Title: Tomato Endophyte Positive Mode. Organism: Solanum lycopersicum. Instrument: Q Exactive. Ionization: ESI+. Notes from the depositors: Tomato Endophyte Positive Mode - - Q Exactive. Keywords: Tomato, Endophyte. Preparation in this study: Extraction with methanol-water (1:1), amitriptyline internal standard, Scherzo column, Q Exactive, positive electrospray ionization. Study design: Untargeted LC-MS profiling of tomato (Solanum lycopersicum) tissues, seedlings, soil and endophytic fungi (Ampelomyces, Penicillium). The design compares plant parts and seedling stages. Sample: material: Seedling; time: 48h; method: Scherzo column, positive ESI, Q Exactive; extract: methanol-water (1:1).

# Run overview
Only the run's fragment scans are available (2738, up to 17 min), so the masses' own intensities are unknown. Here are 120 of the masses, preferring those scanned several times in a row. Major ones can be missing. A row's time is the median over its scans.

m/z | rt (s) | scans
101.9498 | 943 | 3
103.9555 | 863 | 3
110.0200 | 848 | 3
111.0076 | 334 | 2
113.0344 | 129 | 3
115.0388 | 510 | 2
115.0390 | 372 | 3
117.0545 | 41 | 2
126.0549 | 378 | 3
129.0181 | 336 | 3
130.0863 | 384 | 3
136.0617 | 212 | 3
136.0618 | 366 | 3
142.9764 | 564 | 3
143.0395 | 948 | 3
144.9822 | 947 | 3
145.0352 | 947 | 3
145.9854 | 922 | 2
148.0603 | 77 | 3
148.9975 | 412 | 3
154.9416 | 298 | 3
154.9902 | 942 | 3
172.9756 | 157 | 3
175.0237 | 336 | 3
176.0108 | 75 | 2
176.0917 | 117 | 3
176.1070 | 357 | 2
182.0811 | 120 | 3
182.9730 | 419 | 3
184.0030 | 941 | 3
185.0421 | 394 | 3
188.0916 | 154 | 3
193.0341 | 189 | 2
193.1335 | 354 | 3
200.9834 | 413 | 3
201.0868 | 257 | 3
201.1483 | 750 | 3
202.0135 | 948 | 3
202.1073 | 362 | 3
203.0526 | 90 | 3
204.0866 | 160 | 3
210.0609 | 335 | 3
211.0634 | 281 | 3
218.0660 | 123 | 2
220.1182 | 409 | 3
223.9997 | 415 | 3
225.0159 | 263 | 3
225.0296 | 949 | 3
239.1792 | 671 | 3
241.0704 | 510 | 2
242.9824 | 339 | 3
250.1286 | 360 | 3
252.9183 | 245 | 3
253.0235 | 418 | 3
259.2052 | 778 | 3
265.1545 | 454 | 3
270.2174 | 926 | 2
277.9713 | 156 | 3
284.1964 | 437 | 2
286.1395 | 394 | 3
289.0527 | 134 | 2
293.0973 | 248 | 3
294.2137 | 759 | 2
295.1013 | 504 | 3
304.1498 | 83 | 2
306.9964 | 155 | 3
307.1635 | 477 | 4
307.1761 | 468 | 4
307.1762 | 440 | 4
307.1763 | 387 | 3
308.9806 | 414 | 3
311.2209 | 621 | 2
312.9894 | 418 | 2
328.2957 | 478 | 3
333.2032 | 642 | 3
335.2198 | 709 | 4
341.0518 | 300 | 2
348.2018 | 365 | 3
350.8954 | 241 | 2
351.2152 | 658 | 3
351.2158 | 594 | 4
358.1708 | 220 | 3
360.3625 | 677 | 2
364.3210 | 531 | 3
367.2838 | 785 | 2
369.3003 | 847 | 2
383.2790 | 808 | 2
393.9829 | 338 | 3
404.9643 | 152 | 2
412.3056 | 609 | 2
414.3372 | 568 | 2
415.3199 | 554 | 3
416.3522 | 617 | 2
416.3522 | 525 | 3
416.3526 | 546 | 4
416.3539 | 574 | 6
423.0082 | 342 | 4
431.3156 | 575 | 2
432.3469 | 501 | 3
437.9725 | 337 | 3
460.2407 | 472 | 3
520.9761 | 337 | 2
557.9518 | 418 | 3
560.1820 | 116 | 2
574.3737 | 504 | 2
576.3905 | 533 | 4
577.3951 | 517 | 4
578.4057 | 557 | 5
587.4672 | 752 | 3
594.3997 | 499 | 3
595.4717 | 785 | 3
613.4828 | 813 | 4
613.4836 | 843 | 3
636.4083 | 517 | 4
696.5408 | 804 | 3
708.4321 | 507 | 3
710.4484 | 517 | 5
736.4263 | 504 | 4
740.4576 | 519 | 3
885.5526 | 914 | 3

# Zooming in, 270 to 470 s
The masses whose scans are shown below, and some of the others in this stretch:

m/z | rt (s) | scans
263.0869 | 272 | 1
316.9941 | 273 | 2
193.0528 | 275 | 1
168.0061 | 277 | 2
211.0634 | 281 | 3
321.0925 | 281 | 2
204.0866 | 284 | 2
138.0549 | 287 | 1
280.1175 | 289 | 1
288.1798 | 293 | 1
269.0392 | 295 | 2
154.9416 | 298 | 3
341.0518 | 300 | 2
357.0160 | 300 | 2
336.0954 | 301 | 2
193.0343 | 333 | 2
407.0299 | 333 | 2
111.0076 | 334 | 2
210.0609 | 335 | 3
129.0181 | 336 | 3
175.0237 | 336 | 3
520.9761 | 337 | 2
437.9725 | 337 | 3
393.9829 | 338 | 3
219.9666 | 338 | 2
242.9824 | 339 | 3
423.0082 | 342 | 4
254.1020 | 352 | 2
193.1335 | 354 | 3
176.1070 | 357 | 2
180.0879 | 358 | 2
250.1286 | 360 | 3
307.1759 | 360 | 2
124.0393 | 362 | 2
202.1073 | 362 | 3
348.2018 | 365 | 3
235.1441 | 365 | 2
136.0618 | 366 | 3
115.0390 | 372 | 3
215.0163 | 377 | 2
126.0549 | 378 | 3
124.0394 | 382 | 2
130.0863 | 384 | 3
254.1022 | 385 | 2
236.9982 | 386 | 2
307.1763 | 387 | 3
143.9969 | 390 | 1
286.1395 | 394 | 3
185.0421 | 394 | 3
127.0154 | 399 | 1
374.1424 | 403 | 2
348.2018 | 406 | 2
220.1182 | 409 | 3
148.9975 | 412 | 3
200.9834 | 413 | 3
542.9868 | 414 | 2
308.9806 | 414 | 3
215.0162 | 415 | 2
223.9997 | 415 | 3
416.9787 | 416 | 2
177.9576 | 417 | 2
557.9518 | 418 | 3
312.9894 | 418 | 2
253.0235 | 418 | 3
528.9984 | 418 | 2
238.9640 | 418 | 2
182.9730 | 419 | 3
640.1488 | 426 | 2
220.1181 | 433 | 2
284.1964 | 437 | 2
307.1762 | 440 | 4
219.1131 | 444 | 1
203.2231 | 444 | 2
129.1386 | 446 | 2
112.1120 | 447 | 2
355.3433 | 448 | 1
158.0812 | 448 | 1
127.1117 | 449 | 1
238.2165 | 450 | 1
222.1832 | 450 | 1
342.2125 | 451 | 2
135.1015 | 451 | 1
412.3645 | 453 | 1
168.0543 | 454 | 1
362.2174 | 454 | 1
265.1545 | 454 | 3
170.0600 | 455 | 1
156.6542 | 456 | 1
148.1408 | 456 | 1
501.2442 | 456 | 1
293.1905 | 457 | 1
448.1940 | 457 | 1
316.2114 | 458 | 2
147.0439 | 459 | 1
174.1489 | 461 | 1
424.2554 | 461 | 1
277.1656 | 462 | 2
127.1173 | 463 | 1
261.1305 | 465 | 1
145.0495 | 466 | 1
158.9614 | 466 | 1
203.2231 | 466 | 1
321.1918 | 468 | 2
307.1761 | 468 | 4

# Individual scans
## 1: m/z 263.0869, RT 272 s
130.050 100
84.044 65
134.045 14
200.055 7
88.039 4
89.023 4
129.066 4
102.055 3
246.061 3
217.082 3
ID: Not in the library, but it fragments like .gamma.-Glutamyl-L-glutamic Acid (NC(CCC(=O)NC(CCC(=O)O)C(=O)O)C(=O)O) offset by -14.0157 = -CH2. So [M+H]+ of C9H14N2O7. Probably one CH2 fewer (demethylated form or lower homolog); the site is not known. Treat the relationship as a lead only.
Fragment ions: m/z 246.061 C9H12NO7+ (loss of NH3); m/z 200.055 C8H10NO5+ (loss of CH5NO2); m/z 134.045 C4H8NO4+ (loss of C5H7NO3); m/z 130.050 C5H8NO3+ (loss of C4H7NO4); m/z 102.055 C4H8NO2+ (loss of C5H7NO5); m/z 88.039 C3H6NO2+ (loss of C6H9NO5); m/z 84.044 C4H6NO+ (loss of C5H9NO6)

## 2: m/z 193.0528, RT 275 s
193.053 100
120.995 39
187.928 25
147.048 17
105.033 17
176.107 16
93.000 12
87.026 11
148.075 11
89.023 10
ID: Composition C7H13O4S+; not identified further. This ion alone may not settle the call. Confidence 0.92.
Fragment ions: m/z 193.053 C7H13O4S+ precursor; m/z 147.048 C6H11O2S+ (loss of CH2O2); m/z 120.995 C3H5O3S+ (loss of C4H8O); m/z 105.033 C7H5O+; m/z 93.000 C2H5O2S+ (loss of C5H8O2); m/z 89.023 C3H5O3+ (loss of C4H8OS); m/z 87.026 C4H7S+ (loss of C3H6O4)

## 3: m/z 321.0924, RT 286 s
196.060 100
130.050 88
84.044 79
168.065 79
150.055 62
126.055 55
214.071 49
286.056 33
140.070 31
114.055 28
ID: Composition C11H17N2O9+; not identified further. Confidence 0.96. Likely class: Carboxylic acids and derivatives.
Fragment ions: m/z 286.056 C11H12NO8+ (loss of H2O + NH3); m/z 214.071 C9H12NO5+ (loss of C2H5NO4); m/z 196.060 C9H10NO4+ (loss of C2H7NO5); m/z 168.065 C8H10NO3+ (loss of C3H7NO6); m/z 150.055 C8H8NO2+ (loss of C3H9NO7); m/z 140.070 C7H10NO2+ (loss of C4H7NO7); m/z 130.050 C5H8NO3+ (loss of C6H9NO6); m/z 126.055 C6H8NO2+ (loss of C5H9NO7); m/z 114.055 C5H8NO2+; m/z 84.044 C4H6NO+

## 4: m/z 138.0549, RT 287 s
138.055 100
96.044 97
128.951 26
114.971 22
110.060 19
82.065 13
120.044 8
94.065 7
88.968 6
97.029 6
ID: Composition C7H8NO2+; not identified further. Confidence 0.99.
Fragment ions: m/z 138.055 C7H8NO2+ precursor; m/z 120.044 C7H6NO+ (loss of H2O); m/z 110.060 C6H8NO+ (loss of CO); m/z 97.029 C5H5O2+ (loss of C2H3N); m/z 96.044 C5H6NO+ (loss of C2H2O); m/z 94.065 C6H8N+ (loss of CO2); m/z 82.065 C5H8N+ (loss of C2O2)
Ranked candidates for C7H9NO3 [M+H-H2O]+: 3-(2H-oxazin-4-yl)propanoic acid, O=C(O)CCC1=CNOC=C1 (6%); 5-acetamidopenta-2,4-dienoic acid, CC(=O)NC=CC=CC(=O)O (5%); none of these (89%)

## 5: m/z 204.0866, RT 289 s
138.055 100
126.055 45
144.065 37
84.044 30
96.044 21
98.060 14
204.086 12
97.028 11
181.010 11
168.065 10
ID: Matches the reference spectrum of N-acetylglucosamine. Formula C8H15NO6, ion [M+H-H2O]+, structure CC(=O)NC1C(O)OC(CO)C(O)C1O. Ambiguous: N-Acetyl-D-Mannosamine (CC(=O)NC(C=O)C(O)C(O)C(O)CO) fits too. Belongs to Organic oxygen compounds > Organooxygen compounds.
Fragment ions: m/z 204.086 C8H14NO5+ precursor; m/z 168.065 C8H10NO3+ (loss of 2 H2O); m/z 144.065 C6H10NO3+ (loss of C2H4O2); m/z 138.055 C7H8NO2+; m/z 126.055 C6H8NO2+ (loss of C2H6O3); m/z 98.060 C5H8NO+ (loss of C3H6O4); m/z 97.028 C5H5O2+ (loss of C3H9NO3); m/z 96.044 C5H6NO+ (loss of C3H8O4); m/z 84.044 C4H6NO+ (loss of C4H8O4)

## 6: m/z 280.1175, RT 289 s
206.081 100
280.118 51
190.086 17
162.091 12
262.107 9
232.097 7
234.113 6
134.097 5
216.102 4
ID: Composition C14H18NO5+; not identified further. Confidence 0.99.
Fragment ions: m/z 280.118 C14H18NO5+ precursor; m/z 262.107 C14H16NO4+ (loss of H2O); m/z 234.113 C13H16NO3+ (loss of CH2O2); m/z 232.097 C13H14NO3+ (loss of CH4O2); m/z 216.102 C13H14NO2+ (loss of CH2O2 + H2O); m/z 206.081 C11H12NO3+ (loss of C3H6O2); m/z 190.086 C11H12NO2+ (loss of C3H6O3); m/z 162.091 C10H12NO+ (loss of C4H6O4); m/z 134.097 C9H12N+ (loss of C5H6O5)

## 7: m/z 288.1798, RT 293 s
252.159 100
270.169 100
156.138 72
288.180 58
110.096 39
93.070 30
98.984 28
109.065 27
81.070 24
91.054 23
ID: Ion formula probably C14H26NO5+. Confidence 0.90.
Fragment ions: m/z 288.180 C14H26NO5+ precursor; m/z 270.169 C14H24NO4+ (loss of H2O); m/z 252.159 C14H22NO3+ (loss of 2 H2O); m/z 156.138 C9H18NO+ (loss of C5H8O4); m/z 110.096 C7H12N+ (loss of C7H14O5); m/z 109.065 C7H9O+ (loss of C7H17NO4); m/z 93.070 C7H9+ (loss of C7H17NO5); m/z 91.054 C7H7+; m/z 81.070 C6H9+

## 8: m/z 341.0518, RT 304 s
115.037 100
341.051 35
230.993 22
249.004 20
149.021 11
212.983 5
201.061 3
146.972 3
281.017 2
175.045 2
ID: [M+Na]+ of C9H18O10S; probably O=S(=O)(O)CC1OC(OCC(O)CO)C(O)C(O)C1O or a near isomer. Confidence 0.71. Likely class: Glycerolipids.
Fragment ions: m/z 341.051 C9H18NaO10S+ precursor; m/z 249.004 C6H10NaO7S+ (loss of C3H8O3); m/z 115.037 C3H8NaO3+

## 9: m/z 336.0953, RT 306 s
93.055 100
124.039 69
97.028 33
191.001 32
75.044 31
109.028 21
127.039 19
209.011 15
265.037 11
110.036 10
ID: Comes out with scan 8, and together they fit one molecule, C9H18O10S, as [M+Na]+ there and [M+NH4]+ here. So this ion is probably C9H22NO10S+.
Fragment ions: m/z 265.037 C9H13O7S+; m/z 209.011 C6H9O6S+; m/z 191.001 C6H7O5S+; m/z 127.039 C6H7O3+; m/z 109.028 C6H5O2+; m/z 97.028 C5H5O2+; m/z 93.055 C3H9O3+; m/z 75.044 C3H7O2+

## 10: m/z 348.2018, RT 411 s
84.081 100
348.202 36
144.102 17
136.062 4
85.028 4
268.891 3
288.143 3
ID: By mass alone: 144.102 C7H14NO2+, 84.081 C5H10N+. Often a marker: 84.081 (lysine or pipecolate immonium); isomers are possible. Ranked ion formulas (unconfirmed): C16H30NO7+ 0.79. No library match.

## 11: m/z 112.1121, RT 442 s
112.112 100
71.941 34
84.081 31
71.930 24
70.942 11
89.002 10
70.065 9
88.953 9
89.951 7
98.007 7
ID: Composition C7H14N+; not identified further. This ion alone may not settle the call.

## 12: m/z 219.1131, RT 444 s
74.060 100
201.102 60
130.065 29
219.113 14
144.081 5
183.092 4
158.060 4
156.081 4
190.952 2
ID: Tentatively 2-(2-hydroxyethylamino)-1-(1H-indol-3-yl)ethanone, O=C(CNCCO)c1c[nH]c2ccccc12 (C12H14N2O2, [M+H]+). Confidence 0.64.
Fragment ions: m/z 219.113 C12H15N2O2+ precursor; m/z 201.102 C12H13N2O+ (loss of H2O); m/z 183.092 C12H11N2+ (loss of 2 H2O); m/z 158.060 C10H8NO+ (loss of C2H7NO); m/z 144.081 C10H10N+ (loss of C2H5NO2); m/z 130.065 C9H8N+ (loss of C3H7NO2); m/z 74.060 C3H8NO+ (loss of C9H7NO)
Ranked candidates for C12H14N2O2 [M+H]+: 2-(2-hydroxyethylamino)-1-(1H-indol-3-yl)ethanone, O=C(CNCCO)c1c[nH]c2ccccc12 (64%); none of these (36%)

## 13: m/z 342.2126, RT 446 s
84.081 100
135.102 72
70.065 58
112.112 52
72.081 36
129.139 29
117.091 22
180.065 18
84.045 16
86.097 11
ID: By mass alone: 135.102 C6H15O3+, 129.139 C7H17N2+, 117.091 C6H13O2+, 112.112 C7H14N+, 86.097 C5H12N+, 84.081 C5H10N+, 84.045 C4H6NO+, 72.081 C4H10N+, 70.065 C4H8N+. Often a marker: 84.081 (lysine or pipecolate immonium), 84.045 (glutamate or glutamine fragment), 70.065 (proline immonium); isomers are possible. Ranked ion formulas (unconfirmed): C14H32NO8+ 0.36; C15H28N5O4+ 0.12. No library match.

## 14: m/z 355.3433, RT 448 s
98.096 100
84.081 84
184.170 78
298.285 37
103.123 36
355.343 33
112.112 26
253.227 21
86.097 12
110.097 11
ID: Ion formula probably C20H43N4O+. Confidence 0.59.
Fragment ions: m/z 355.343 C20H43N4O+ precursor; m/z 298.285 C17H36N3O+ (loss of C3H7N); m/z 253.227 C15H29N2O+ (loss of C5H14N2); m/z 184.170 C11H22NO+ (loss of C9H21N3); m/z 112.112 C7H14N+; m/z 110.097 C7H12N+; m/z 103.123 C5H15N2+; m/z 98.096 C6H12N+; m/z 86.097 C5H12N+; m/z 84.081 C5H10N+

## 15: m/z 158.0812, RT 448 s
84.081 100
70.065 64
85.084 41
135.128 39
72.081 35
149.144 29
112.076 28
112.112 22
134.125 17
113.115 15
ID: [M+H]+ of C7H11NO3; a weak lead is N-acetylproline, CC(=O)N1CCCC1C(=O)O or something close to it. Confidence 0.52.
Fragment ions: m/z 112.076 C6H10NO+ (loss of CH2O2); m/z 84.081 C5H10N+ (loss of C2H2O3); m/z 72.081 C4H10N+ (loss of C3H2O3); m/z 70.065 C4H8N+ (loss of C3H4O3)
Ranked candidates for C7H11NO3 [M+H]+: N-acetylproline, CC(=O)N1CCCC1C(=O)O (46%); none of these (54%)

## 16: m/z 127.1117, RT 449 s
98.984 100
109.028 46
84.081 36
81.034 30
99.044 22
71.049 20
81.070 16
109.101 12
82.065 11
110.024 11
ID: Losses from the precursor: H2O to 109.101, C2H6O to 81.070, C4H8 to 71.049. By mass alone: 109.101 C8H13+, 84.081 C5H10N+, 82.065 C5H8N+, 81.070 C6H9+, 71.049 C4H7O+. Often a marker: 84.081 (lysine or pipecolate immonium); isomers are possible. No confident formula. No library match.

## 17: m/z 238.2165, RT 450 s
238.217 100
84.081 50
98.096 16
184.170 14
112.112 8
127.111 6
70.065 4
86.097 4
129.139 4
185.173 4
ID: Ion formula probably C15H28NO+. Confidence 0.54.
Fragment ions: m/z 238.217 C15H28NO+ precursor; m/z 184.170 C11H22NO+ (loss of C4H6); m/z 127.111 C8H15O+ (loss of C7H13N); m/z 112.112 C7H14N+ (loss of C8H14O); m/z 98.096 C6H12N+ (loss of C9H16O); m/z 86.097 C5H12N+ (loss of C10H16O); m/z 84.081 C5H10N+ (loss of C10H18O); m/z 70.065 C4H8N+ (loss of C11H20O)

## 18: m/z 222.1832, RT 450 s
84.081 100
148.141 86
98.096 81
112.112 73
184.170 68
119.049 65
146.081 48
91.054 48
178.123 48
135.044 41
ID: By mass alone: 112.112 C7H14N+, 98.096 C6H12N+, 84.081 C5H10N+. Often a marker: 84.081 (lysine or pipecolate immonium); isomers are possible. No confident formula. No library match.

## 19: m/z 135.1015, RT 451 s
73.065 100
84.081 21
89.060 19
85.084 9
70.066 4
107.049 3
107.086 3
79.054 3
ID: Losses from the precursor: C2H6O to 89.060. By mass alone: 89.060 C4H9O2+, 84.081 C5H10N+, 73.065 C4H9O+. Often a marker: 89.060 (polyethylene glycol unit), 84.081 (lysine or pipecolate immonium); isomers are possible. No confident formula. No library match.

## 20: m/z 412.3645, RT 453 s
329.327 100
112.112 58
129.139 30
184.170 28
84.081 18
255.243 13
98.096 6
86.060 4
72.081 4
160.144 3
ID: By mass alone: 129.139 C7H17N2+, 112.112 C7H14N+, 98.096 C6H12N+, 84.081 C5H10N+. Often a marker: 84.081 (lysine or pipecolate immonium); isomers are possible. Ranked ion formulas (unconfirmed): C22H46N5O2+ 0.09. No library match.

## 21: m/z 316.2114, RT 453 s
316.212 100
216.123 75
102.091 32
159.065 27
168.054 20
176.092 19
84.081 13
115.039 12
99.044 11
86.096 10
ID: Tentatively COC(=O)CCC(=O)OCCN1C(C)(C)CC(O)CC1(C)C (C16H29NO5, [M+H]+). Confidence 0.62.
Fragment ions: m/z 316.212 C16H30NO5+ precursor; m/z 216.123 C10H18NO4+ (loss of C6H12O); m/z 176.092 C7H14NO4+ (loss of C9H16O); m/z 159.065 C7H11O4+ (loss of C9H19NO); m/z 115.039 C5H7O3+; m/z 102.091 C5H12NO+; m/z 99.044 C5H7O2+; m/z 86.096 C5H12N+; m/z 84.081 C5H10N+
Ranked candidates for C16H29NO5 [M+H]+: COC(=O)CCC(=O)OCCN1C(C)(C)CC(O)CC1(C)C (62%); C=C(CC(=O)OC)OOCCN1C(C)(C)CC(O)CC1(C)C (6%); COC(=O)CCC(=O)OCCN1C(C)(C)CCC(O)C1(C)C (3%); none of these (29%)

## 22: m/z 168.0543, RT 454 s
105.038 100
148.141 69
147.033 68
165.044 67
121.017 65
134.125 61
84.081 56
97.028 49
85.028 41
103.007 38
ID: By mass alone: 97.028 C5H5O2+. No confident formula. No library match.

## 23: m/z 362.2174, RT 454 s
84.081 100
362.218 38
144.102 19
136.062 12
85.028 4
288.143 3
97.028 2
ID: By mass alone: 144.102 C7H14NO2+, 84.081 C5H10N+. Often a marker: 84.081 (lysine or pipecolate immonium); isomers are possible. Ranked ion formulas (unconfirmed): C17H32NO7+ 0.73. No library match.

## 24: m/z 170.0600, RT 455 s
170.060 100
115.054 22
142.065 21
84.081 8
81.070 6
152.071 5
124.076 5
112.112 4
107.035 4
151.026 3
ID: Ion C11H8NO+, likely [M+H]+ of C11H7NO; structure open.

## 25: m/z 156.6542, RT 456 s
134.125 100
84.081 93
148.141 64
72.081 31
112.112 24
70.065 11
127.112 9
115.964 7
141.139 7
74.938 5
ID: No confident formula. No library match.

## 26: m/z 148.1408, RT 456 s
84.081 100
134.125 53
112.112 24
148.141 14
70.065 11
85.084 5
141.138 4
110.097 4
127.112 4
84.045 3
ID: No confident formula. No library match.

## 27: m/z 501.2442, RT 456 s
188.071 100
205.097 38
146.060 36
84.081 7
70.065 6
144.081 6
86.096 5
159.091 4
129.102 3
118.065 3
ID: Ion formula probably C24H33N6O6+. This spectrum alone may not be enough to confirm it. Confidence 0.53.
Fragment ions: m/z 205.097 C11H13N2O2+; m/z 188.071 C11H10NO2+; m/z 146.060 C9H8NO+; m/z 144.081 C10H10N+; m/z 86.096 C5H12N+; m/z 84.081 C5H10N+; m/z 70.065 C4H8N+

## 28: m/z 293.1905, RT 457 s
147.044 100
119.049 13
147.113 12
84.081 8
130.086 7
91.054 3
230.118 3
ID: By mass alone: 147.113 C6H15N2O2+, 130.086 C6H12NO2+, 84.081 C5H10N+. No confident formula. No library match.

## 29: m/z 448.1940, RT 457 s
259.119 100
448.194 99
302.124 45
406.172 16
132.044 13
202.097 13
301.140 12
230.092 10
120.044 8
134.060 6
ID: Tentatively NC1=NC2NCC(CNc3ccc(C(=O)NC(CCC(=O)O)C(=O)O)cc3)NC2C(=O)N1 (C19H25N7O6, [M+H]+). Confidence 0.59. Likely class: Carboxylic acids and derivatives.
Fragment ions: m/z 448.194 C19H26N7O6+ precursor; m/z 406.172 C18H24N5O6+ (loss of CH2N2); m/z 302.124 C14H16N5O3+ (loss of C5H10N2O3); m/z 230.092 C12H12N3O2+; m/z 202.097 C11H12N3O+; m/z 134.060 C8H8NO+; m/z 132.044 C8H6NO+; m/z 120.044 C7H6NO+
Ranked candidates for C19H25N7O6 [M+H]+: NC1=NC2NCC(CNc3ccc(C(=O)NC(CCC(=O)O)C(=O)O)cc3)NC2C(=O)N1 (59%); none of these (41%)

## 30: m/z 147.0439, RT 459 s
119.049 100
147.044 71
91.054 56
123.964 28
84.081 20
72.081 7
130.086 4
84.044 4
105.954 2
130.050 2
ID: Losses from the precursor: CO to 119.049. By mass alone: 91.054 C7H7+, 84.081 C5H10N+, 72.081 C4H10N+. Often a marker: 91.054 (benzyl or tropylium), 84.081 (lysine or pipecolate immonium); isomers are possible. No confident formula. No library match.

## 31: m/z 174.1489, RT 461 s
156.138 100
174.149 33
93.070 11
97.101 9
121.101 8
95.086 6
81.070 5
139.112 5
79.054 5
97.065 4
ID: Tentatively 9-aminononanoic acid, NCCCCCCCCC(=O)O (C9H19NO2, [M+H]+). Confidence 0.66.
Fragment ions: m/z 174.149 C9H20NO2+ precursor; m/z 156.138 C9H18NO+ (loss of H2O); m/z 139.112 C9H15O+ (loss of H2O + NH3); m/z 121.101 C9H13+ (loss of 2 H2O + NH3); m/z 97.101 C7H13+ (loss of C2H7NO2); m/z 97.065 C6H9O+; m/z 95.086 C7H11+; m/z 93.070 C7H9+; m/z 81.070 C6H9+; m/z 79.054 C6H7+
Ranked candidates for C9H19NO2 [M+H]+: 9-aminononanoic acid, NCCCCCCCCC(=O)O (66%); none of these (34%)

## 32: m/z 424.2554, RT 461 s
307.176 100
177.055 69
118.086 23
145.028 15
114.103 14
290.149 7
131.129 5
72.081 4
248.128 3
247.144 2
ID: Ion formula probably C20H34N5O5+. This ion alone may not settle the call. Confidence 0.63.
Fragment ions: m/z 307.176 C15H23N4O3+ (loss of C5H11NO2); m/z 290.149 C15H20N3O3+ (loss of C5H14N2O2); m/z 177.055 C10H9O3+; m/z 145.028 C9H5O2+; m/z 131.129 C5H15N4+; m/z 118.086 C5H12NO2+; m/z 114.103 C5H12N3+

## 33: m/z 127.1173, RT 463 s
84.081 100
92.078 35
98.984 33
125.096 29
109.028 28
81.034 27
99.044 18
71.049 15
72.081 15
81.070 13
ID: No confident formula. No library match.

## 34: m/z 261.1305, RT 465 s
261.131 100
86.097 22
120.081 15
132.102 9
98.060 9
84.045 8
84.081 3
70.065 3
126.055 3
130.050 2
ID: By mass alone: 132.102 C6H14NO2+, 126.055 C6H8NO2+, 120.081 C8H10N+, 98.060 C5H8NO+, 86.097 C5H12N+, 84.081 C5H10N+, 84.045 C4H6NO+. Often a marker: 120.081 (phenylalanine immonium), 86.097 (leucine or isoleucine immonium), 84.045 (glutamate or glutamine fragment); isomers are possible. No confident formula. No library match.

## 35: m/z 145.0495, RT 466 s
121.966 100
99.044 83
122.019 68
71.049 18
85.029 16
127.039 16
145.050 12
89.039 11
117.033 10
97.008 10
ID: Composition C6H9O4+; not identified further. Some main peaks are unassigned, so the spectrum may be mixed.

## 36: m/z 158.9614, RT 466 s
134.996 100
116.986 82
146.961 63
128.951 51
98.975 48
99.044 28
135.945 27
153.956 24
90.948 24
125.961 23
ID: Reads as salt cluster ion. Confidence 0.80.

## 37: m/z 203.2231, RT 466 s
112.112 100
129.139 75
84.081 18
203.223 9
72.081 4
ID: Best structure, with high confidence: Spermine, NCCCNCCCCNCCCN (C10H26N4, [M+H]+). Some main peaks are unassigned, so the spectrum may be mixed.

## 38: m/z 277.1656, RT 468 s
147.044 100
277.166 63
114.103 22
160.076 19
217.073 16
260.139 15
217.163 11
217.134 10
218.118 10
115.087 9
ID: [M+H]+ of C14H20N4O2, probably Coumaroyl agmatine, NC(N)=NCCCCNC(=O)C=Cc1ccc(O)cc1. Confidence 0.77. Likely class: Cinnamic acids and derivatives.
Fragment ions: m/z 277.166 C14H21N4O2+ precursor; m/z 260.139 C14H18N3O2+ (loss of NH3); m/z 218.118 C13H16NO2+ (piece *CCCCNC(=O)C=Cc1ccc(O)cc1); m/z 217.134 C13H17N2O+ (loss of CH4N2O); m/z 160.076 C10H10NO+ (loss of C4H11N3O); m/z 147.044 C9H7O2+ coumaroyl acylium; m/z 115.087 C5H11N2O+ (loss of C9H10N2O); m/z 114.103 C5H12N3+ (piece *CCCCN=C(N)N)
Ranked candidates for C14H20N4O2 [M+H]+: Coumaroyl agmatine, NC(N)=NCCCCNC(=O)C=Cc1ccc(O)cc1 (77%); none of these (23%)

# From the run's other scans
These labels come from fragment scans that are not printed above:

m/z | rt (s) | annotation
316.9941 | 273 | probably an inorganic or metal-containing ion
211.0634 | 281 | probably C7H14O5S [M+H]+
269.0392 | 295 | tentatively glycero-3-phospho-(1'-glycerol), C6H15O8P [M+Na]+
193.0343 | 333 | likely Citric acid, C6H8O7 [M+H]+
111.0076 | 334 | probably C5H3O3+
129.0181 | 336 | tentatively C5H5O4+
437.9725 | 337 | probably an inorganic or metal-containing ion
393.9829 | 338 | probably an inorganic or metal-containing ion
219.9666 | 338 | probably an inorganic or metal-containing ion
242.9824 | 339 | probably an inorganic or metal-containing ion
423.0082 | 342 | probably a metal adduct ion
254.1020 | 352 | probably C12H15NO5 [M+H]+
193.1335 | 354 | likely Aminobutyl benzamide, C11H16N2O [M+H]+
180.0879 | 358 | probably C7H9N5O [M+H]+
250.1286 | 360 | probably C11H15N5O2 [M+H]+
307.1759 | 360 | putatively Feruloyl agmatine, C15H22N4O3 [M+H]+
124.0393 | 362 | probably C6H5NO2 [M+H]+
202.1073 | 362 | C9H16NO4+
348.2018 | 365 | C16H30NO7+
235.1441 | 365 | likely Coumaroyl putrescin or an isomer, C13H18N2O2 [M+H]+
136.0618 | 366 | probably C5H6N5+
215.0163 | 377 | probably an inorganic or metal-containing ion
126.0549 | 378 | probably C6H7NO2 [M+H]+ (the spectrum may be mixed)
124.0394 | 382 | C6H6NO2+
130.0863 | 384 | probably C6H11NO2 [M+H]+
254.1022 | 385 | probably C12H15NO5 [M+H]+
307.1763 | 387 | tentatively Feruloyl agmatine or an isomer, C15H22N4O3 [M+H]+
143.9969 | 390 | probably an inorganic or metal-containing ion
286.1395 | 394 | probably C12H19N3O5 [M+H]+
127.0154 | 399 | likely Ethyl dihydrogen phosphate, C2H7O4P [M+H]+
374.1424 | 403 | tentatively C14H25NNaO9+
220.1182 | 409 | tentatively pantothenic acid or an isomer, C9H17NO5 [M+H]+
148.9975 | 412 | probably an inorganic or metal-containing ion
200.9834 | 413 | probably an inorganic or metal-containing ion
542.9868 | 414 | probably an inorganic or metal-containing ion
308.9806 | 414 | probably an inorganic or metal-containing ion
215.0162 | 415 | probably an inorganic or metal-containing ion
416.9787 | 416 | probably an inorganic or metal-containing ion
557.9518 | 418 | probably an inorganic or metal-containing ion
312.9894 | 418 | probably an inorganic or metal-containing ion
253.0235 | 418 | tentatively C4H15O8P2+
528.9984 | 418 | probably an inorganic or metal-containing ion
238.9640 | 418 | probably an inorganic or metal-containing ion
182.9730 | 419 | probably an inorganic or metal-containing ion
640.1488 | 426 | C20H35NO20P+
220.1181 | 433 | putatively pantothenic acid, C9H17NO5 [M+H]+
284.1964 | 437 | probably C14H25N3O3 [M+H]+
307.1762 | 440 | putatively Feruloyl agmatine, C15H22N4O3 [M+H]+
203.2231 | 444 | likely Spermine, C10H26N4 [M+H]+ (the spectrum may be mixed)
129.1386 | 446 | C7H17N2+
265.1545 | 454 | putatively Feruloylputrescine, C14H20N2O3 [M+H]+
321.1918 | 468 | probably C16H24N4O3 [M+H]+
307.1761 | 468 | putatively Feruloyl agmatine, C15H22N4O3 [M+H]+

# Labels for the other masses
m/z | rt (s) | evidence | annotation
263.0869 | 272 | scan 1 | probably C9H14N2O7 [M+H]+
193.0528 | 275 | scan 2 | probably C7H13O4S+
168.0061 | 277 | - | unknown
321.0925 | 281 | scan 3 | C11H17N2O9+
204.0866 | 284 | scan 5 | putatively N-acetylglucosamine or an isomer, C8H15NO6 [M+H-H2O]+
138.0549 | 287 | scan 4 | C7H8NO2+
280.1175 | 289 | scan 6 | C14H18NO5+
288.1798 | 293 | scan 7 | tentatively C14H26NO5+
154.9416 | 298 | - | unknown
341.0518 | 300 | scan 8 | likely O=S(=O)(O)CC1OC(OCC(O)CO)C(O)C(O)C1O or an isomer, C9H18O10S [M+Na]+
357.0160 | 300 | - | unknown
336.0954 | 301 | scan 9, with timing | probably [M+NH4]+ of the molecule that gives 341.0518 (likely O=S(=O)(O)CC1OC(OCC(O)CO)C(O)C(O)C1O or an isomer)
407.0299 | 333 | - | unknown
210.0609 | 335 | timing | probably [M+NH4]+ of the molecule that gives 193.0343 (likely Citric acid)
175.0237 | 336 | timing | probably [M+H-H2O]+ of the molecule that gives 193.0343 (likely Citric acid)
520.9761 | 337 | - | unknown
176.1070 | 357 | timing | probably [M+H-NH3]+ of the molecule that gives 193.1335 (likely Aminobutyl benzamide)
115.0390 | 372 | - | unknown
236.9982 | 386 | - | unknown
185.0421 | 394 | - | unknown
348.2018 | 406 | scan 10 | unknown
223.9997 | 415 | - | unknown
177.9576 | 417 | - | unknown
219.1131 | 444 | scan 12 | tentatively 2-(2-hydroxyethylamino)-1-(1H-indol-3-yl)ethanone, C12H14N2O2 [M+H]+
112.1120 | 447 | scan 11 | probably C7H14N+
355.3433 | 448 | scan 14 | tentatively C20H43N4O+
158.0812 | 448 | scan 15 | tentatively N-acetylproline or an isomer, C7H11NO3 [M+H]+
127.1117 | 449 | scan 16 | unknown
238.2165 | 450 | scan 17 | tentatively C15H28NO+
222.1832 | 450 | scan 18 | unknown
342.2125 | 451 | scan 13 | unknown
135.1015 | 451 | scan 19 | unknown
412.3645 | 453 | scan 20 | unknown
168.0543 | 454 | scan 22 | unknown
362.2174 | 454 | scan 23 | unknown
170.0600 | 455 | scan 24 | probably C11H7NO [M+H]+
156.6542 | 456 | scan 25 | unknown
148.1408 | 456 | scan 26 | unknown
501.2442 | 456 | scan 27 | tentatively C24H33N6O6+
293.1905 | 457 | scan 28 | unknown
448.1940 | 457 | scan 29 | tentatively NC1=NC2NCC(CNc3ccc(C(=O)NC(CCC(=O)O)C(=O)O)cc3)NC2C(=O)N1, C19H25N7O6 [M+H]+
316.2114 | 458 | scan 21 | tentatively COC(=O)CCC(=O)OCCN1C(C)(C)CC(O)CC1(C)C, C16H29NO5 [M+H]+, usually a lab contaminant
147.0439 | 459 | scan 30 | unknown
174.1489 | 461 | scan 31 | tentatively 9-aminononanoic acid, C9H19NO2 [M+H]+
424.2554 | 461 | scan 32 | tentatively C20H34N5O5+
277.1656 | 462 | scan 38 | likely Coumaroyl agmatine, C14H20N4O2 [M+H]+
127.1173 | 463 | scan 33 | unknown
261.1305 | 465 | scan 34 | unknown
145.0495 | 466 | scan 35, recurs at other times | probably C6H9O4+ (the spectrum may be mixed) (perhaps background, or a peak's tail)
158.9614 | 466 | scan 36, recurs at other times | probably a salt cluster ion (perhaps background, or a peak's tail)
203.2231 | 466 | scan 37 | likely Spermine, C10H26N4 [M+H]+ (the spectrum may be mixed)

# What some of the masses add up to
- At 300 s, 2 masses probably come from one molecule, likely O=S(=O)(O)CC1OC(OCC(O)CO)C(O)C(O)C1O or an isomer (C9H18O10S): 341.0518 [M+Na]+ and 336.0954 [M+NH4]+.
- At 333 s, 3 masses probably come from one molecule, likely Citric acid (C6H8O7): 193.0343 [M+H]+, 210.0609 [M+NH4]+ and 175.0237 [M+H-H2O]+.
- At 354 s, 2 masses probably come from one molecule, likely Aminobutyl benzamide (C11H16N2O): 193.1335 [M+H]+ and 176.1070 [M+H-NH3]+.